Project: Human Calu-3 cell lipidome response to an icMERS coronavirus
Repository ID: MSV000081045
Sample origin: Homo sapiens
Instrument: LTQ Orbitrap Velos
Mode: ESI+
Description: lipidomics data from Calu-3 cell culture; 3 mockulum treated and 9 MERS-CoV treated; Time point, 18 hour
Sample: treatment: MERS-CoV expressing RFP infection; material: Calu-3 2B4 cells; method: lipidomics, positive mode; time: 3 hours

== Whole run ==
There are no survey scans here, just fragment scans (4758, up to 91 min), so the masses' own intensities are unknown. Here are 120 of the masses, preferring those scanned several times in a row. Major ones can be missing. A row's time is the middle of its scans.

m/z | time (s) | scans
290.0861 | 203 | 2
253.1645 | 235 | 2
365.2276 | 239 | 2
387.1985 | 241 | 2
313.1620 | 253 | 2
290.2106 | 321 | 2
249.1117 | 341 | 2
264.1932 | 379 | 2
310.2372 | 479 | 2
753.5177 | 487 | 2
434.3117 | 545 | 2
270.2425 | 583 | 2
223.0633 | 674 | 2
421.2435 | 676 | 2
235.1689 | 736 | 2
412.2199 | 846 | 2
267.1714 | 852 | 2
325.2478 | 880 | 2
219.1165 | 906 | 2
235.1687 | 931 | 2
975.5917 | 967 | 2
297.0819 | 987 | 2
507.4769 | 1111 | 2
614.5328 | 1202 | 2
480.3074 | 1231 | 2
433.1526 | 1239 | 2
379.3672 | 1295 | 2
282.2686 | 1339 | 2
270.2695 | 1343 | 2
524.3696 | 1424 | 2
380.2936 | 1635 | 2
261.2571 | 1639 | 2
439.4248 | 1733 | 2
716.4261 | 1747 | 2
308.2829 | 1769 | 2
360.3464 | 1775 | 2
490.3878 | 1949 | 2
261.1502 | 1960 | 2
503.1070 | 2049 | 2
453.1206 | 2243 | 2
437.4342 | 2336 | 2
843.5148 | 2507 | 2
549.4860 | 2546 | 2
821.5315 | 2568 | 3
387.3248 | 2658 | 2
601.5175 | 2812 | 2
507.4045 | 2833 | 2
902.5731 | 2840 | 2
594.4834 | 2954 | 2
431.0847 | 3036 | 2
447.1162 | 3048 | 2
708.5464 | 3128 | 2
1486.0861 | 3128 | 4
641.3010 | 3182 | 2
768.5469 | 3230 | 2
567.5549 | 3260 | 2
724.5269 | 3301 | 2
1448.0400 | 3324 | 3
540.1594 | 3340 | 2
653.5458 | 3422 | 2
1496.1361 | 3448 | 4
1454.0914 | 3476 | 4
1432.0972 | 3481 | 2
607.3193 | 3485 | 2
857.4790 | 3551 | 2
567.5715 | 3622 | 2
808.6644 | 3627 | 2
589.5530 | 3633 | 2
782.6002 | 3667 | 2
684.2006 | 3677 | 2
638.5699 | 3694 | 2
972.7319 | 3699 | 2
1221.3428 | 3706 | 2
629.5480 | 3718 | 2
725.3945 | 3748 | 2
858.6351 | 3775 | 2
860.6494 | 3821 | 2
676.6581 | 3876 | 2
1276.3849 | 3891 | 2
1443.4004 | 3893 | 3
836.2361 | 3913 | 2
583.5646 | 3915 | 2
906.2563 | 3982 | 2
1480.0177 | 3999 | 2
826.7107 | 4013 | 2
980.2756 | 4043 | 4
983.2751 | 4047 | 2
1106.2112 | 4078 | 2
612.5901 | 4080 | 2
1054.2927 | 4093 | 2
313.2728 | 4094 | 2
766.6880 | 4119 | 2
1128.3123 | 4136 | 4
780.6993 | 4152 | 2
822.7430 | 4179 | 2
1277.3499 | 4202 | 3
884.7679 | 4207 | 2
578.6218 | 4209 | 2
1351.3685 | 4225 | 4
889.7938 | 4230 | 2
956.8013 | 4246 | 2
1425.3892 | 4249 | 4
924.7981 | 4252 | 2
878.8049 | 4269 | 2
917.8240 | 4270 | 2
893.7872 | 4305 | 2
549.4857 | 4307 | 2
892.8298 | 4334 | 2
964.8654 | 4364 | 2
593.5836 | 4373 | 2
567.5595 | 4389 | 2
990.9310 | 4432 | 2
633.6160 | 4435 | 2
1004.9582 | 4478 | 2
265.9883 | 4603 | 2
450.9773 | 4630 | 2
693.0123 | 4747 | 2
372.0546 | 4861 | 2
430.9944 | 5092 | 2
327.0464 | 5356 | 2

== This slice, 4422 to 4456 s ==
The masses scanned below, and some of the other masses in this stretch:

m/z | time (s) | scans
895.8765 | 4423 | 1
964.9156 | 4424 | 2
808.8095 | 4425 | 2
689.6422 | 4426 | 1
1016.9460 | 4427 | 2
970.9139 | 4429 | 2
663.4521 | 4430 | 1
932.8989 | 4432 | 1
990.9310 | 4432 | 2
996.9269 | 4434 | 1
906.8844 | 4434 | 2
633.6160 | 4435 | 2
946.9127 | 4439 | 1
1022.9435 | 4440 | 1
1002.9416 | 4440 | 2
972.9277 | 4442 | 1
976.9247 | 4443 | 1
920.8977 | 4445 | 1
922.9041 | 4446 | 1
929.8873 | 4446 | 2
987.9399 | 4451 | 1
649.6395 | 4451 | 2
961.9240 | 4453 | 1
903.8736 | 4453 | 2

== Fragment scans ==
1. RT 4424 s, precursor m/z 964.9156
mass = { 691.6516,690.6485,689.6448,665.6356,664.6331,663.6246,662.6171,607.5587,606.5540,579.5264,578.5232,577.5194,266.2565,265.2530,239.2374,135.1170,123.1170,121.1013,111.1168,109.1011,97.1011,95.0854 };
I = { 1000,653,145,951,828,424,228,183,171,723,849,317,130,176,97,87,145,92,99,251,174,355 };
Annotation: Small ions: 135.1170 C10H15+, 123.1170 C9H15+, 121.1013 C9H13+, 111.1168 C8H15+, 109.1011 C8H13+, 97.1011 C7H13+, 95.0854 C7H11+. Formula: undetermined. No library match.

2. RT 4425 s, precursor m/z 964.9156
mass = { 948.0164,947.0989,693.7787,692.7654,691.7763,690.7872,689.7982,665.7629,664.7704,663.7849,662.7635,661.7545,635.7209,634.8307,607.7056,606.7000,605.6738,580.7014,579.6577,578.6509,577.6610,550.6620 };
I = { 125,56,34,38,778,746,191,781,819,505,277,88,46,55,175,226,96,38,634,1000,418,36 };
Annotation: Ion formula probably C61H120NO6+. What was isolated is the M+2 isotope of that ion.

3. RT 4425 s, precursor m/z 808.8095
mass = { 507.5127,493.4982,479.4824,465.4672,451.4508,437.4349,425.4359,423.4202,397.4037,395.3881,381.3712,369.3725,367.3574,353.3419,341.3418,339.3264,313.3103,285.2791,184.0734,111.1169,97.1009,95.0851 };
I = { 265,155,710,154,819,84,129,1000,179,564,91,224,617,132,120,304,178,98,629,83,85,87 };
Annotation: Small ions: 111.1169 C8H15+, 97.1009 C7H13+, 95.0851 C7H11+. Formula: undetermined. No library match.

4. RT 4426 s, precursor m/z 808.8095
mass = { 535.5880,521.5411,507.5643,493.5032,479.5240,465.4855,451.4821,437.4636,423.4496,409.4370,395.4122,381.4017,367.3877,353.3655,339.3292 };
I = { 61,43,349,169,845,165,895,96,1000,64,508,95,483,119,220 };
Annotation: Ion formula probably C52H106NO4+. A better scan would help confirm this. Some main peaks are unassigned, so the spectrum may be mixed.

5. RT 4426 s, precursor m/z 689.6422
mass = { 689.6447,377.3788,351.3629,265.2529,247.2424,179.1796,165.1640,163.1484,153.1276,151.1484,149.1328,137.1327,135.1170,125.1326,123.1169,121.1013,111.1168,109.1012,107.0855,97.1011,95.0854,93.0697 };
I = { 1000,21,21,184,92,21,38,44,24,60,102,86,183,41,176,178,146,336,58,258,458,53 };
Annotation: Ion formula probably C45H85O4+.
Assigned peaks:
- 93.0697 = C7H9+
- 95.0854 = C7H11+
- 97.1011 = C7H13+
- 107.0855 = C8H11+
- 109.1012 = C8H13+
- 111.1168 = C8H15+
- 121.1013 = C9H13+
- 123.1169 = C9H15+
- 125.1326 = C9H17+
- 135.1170 = C10H15+
- 137.1327 = C10H17+
- 149.1328 = C11H17+
- 151.1484 = C11H19+
- 153.1276 = C10H17O+
- 163.1484 = C12H19+
- 165.1640 = C12H21+
- 179.1796 = C13H23+
- 247.2424 = C18H31+
- 265.2529 = C18H33O+
- 351.3629 = C24H47O+
- 377.3788 = C26H49O+
- 689.6447 = C45H85O4+ (precursor)

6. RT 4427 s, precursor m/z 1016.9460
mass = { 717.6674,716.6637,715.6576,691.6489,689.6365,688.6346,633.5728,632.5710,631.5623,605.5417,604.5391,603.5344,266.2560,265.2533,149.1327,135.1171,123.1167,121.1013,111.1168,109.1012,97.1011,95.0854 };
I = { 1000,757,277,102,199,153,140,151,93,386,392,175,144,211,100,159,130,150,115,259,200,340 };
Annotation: Ion formula probably C65H124NO6+. What was isolated is the M+2 isotope of that ion.

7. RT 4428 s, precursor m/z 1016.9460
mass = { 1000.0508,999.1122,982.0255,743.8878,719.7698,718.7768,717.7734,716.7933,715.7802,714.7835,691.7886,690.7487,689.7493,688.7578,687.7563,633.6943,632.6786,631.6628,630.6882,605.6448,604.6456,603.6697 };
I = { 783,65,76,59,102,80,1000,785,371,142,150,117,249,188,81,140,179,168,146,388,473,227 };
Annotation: Ion formula probably C65H124NO6+. What was isolated is the M+2 isotope of that ion.

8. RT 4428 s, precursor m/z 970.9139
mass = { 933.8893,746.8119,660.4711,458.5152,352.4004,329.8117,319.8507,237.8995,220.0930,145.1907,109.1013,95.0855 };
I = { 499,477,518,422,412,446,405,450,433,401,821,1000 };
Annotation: Ion formula probably C63H120NO5+. A better scan would help confirm this.

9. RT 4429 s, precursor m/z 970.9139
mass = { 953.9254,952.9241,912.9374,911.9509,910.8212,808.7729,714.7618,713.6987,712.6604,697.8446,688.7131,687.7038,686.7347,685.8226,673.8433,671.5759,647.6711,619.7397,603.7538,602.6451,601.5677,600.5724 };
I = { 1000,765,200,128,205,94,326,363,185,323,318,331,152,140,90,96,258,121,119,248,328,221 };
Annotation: C63H120NO5+; most likely C63H119NO5 as [M+H]+. No structure assigned.

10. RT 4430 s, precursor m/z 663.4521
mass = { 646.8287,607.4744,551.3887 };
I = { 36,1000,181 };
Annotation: Ion formula C42H64O4P+; adduct and structure open. A better scan would help confirm this.

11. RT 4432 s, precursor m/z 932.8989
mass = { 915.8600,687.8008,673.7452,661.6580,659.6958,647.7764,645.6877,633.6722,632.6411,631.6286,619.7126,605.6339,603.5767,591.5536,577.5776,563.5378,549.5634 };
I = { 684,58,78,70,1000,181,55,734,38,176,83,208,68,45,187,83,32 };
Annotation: Ion formula probably C60H118NO5+.

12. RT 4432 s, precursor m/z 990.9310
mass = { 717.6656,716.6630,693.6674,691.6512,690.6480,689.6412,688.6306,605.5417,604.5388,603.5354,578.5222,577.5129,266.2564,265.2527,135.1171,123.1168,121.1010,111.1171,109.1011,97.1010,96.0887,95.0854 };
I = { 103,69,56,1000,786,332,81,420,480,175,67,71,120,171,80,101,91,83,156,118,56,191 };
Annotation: Small ions: 135.1171 C10H15+, 123.1168 C9H15+, 121.1010 C9H13+, 111.1171 C8H15+, 109.1011 C8H13+, 97.1010 C7H13+, 95.0854 C7H11+. Formula: undetermined. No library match.

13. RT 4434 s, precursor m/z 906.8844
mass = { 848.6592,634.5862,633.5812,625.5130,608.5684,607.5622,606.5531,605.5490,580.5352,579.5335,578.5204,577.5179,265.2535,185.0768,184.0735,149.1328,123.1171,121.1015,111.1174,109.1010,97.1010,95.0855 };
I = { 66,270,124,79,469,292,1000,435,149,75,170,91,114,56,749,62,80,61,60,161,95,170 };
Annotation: Small ions: 149.1328 C11H17+, 123.1171 C9H15+, 121.1015 C9H13+, 111.1174 C8H15+, 109.1010 C8H13+, 97.1010 C7H13+, 95.0855 C7H11+. Formula: undetermined. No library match.

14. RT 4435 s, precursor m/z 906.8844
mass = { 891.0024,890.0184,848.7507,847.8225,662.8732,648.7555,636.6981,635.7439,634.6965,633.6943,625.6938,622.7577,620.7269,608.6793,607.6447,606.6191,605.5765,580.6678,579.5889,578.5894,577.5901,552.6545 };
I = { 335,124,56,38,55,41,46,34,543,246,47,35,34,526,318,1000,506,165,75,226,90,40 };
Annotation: Ion formula probably C58H116NO5+.

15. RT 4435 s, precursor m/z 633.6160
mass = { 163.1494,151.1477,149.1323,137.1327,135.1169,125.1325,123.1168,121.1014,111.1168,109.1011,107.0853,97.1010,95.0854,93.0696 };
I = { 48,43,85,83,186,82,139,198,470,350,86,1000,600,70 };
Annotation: Candidate ion formulas, none certain: C42H81O3+, score 0.84. Top candidate: [M+H]+ of C42H80O3. Assuming C42H81O3+: peaks explained: 151.1477 C11H19+, 149.1323 C11H17+, 137.1327 C10H17+, 135.1169 C10H15+, 125.1325 C9H17+, 123.1168 C9H15+, 121.1014 C9H13+, 111.1168 C8H15+, 109.1011 C8H13+, 107.0853 C8H11+, 97.1010 C7H13+, 95.0854 C7H11+, 93.0696 C7H9+. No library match.

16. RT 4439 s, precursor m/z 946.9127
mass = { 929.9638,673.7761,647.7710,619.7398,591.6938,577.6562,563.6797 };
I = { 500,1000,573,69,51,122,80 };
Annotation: Ion formula probably C61H120NO5+. A better scan would help confirm this.

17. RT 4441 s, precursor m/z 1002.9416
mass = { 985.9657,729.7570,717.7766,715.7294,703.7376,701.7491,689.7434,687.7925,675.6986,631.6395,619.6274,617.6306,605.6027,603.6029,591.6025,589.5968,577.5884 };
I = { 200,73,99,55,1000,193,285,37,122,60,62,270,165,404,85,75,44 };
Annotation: Ion formula probably C64H124NO6+.

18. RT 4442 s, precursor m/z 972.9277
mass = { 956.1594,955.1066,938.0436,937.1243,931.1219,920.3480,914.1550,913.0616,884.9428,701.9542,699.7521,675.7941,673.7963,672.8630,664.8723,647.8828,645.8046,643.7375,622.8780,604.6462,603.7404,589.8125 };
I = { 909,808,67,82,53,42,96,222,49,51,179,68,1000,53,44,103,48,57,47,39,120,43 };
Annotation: Ion formula probably C63H122NO5+. A better scan would help confirm this.

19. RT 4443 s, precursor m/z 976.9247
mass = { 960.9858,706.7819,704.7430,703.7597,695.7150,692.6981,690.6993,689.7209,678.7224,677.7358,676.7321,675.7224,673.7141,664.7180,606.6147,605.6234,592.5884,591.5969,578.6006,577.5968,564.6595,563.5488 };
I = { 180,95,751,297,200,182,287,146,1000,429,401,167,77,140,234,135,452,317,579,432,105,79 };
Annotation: Ion formula probably C62H122NO6+.

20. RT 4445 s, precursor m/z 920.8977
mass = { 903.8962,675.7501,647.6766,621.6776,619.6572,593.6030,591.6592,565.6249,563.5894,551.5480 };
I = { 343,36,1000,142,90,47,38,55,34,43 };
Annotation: Ion formula probably C59H118NO5+.

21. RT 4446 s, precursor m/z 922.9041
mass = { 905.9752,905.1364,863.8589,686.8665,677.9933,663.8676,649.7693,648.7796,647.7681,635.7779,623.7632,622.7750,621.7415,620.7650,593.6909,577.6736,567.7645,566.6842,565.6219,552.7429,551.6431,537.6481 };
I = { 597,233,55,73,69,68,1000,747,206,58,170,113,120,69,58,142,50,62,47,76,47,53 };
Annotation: Ion formula probably C59H118NO5+. What was isolated is the M+2 isotope of that ion.

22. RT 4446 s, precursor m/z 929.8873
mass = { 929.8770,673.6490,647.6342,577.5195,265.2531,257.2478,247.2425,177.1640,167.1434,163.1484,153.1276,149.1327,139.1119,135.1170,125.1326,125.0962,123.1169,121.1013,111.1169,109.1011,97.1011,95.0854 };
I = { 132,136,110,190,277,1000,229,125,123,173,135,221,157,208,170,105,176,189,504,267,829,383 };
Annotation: C61H117O5+; most likely C61H116O5 as [M+H]+. No structure assigned.
Assigned peaks:
- 95.0854 = C7H11+
- 97.1011 = C7H13+
- 109.1011 = C8H13+
- 111.1169 = C8H15+
- 121.1013 = C9H13+
- 123.1169 = C9H15+
- 125.0962 = C8H13O+
- 125.1326 = C9H17+
- 135.1170 = C10H15+
- 139.1119 = C9H15O+
- 149.1327 = C11H17+
- 153.1276 = C10H17O+
- 163.1484 = C12H19+
- 167.1434 = C11H19O+
- 177.1640 = C13H21+
- 247.2425 = C18H31+
- 257.2478 = C16H33O2+
- 265.2531 = C18H33O+
- 577.5195 = C37H69O4+
- 647.6342 = C43H83O3+
- 673.6490 = C45H85O3+

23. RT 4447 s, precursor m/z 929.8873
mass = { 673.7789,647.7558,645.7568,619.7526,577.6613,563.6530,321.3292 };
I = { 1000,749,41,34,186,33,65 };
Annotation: Ion formula probably C61H117O5+. A better scan would help confirm this.

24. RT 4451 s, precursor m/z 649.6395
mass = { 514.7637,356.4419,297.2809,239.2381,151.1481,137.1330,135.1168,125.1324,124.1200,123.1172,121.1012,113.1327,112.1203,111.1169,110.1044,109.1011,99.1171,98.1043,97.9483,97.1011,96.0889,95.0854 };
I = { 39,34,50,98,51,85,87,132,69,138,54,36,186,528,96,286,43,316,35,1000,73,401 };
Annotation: Small ions: 151.1481 C11H19+, 137.1330 C10H17+, 135.1168 C10H15+, 125.1324 C9H17+, 123.1172 C9H15+, 121.1012 C9H13+, 111.1169 C8H15+, 109.1011 C8H13+, 97.1011 C7H13+, 95.0854 C7H11+. Formula: undetermined. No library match.

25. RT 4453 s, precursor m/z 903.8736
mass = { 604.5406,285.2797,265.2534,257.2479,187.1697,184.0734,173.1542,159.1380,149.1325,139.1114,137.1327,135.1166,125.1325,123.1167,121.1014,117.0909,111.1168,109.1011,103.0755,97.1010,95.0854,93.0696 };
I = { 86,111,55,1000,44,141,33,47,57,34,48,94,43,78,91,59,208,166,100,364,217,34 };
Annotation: Ion formula probably C59H115O5+.
Assigned peaks:
- 95.0854 = C7H11+
- 97.1010 = C7H13+
- 103.0755 = C5H11O2+
- 109.1011 = C8H13+
- 111.1168 = C8H15+
- 117.0909 = C6H13O2+
- 121.1014 = C9H13+
- 123.1167 = C9H15+
- 125.1325 = C9H17+
- 135.1166 = C10H15+
- 137.1327 = C10H17+
- 149.1325 = C11H17+
- 159.1380 = C9H19O2+
- 187.1697 = C11H23O2+
- 257.2479 = C16H33O2+
- 265.2534 = C18H33O+
- 285.2797 = C18H37O2+

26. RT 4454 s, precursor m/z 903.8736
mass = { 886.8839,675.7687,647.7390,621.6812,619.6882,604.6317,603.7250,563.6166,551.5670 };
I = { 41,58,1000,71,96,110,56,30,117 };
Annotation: Ion formula probably C59H115O5+. A better scan would help confirm this.

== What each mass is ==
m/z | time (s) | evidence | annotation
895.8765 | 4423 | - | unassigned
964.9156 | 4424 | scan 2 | perhaps an isotope peak of C61H120NO6+
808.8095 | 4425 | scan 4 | tentatively C52H106NO4+ (the spectrum may be mixed)
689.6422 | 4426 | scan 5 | tentatively C45H85O4+
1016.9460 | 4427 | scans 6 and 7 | perhaps an isotope peak of C65H124NO6+
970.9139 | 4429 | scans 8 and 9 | probably C63H119NO5 [M+H]+
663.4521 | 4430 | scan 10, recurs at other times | probably C42H64O4P+ (perhaps background, or a peak's tail)
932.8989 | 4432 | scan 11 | tentatively C60H118NO5+
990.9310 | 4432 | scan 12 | unassigned
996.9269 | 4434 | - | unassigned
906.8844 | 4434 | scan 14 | tentatively C58H116NO5+
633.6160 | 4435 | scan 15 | unassigned
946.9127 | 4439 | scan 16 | tentatively C61H120NO5+
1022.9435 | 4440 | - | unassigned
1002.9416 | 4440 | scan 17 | tentatively C64H124NO6+
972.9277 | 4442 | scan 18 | tentatively C63H122NO5+
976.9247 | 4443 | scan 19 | tentatively C62H122NO6+
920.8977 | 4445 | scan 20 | tentatively C59H118NO5+
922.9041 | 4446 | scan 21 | perhaps an isotope peak of C59H118NO5+
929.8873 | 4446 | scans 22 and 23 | probably C61H116O5 [M+H]+
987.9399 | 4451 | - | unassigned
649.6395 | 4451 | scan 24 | unassigned
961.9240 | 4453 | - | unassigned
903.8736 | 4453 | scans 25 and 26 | tentatively C59H115O5+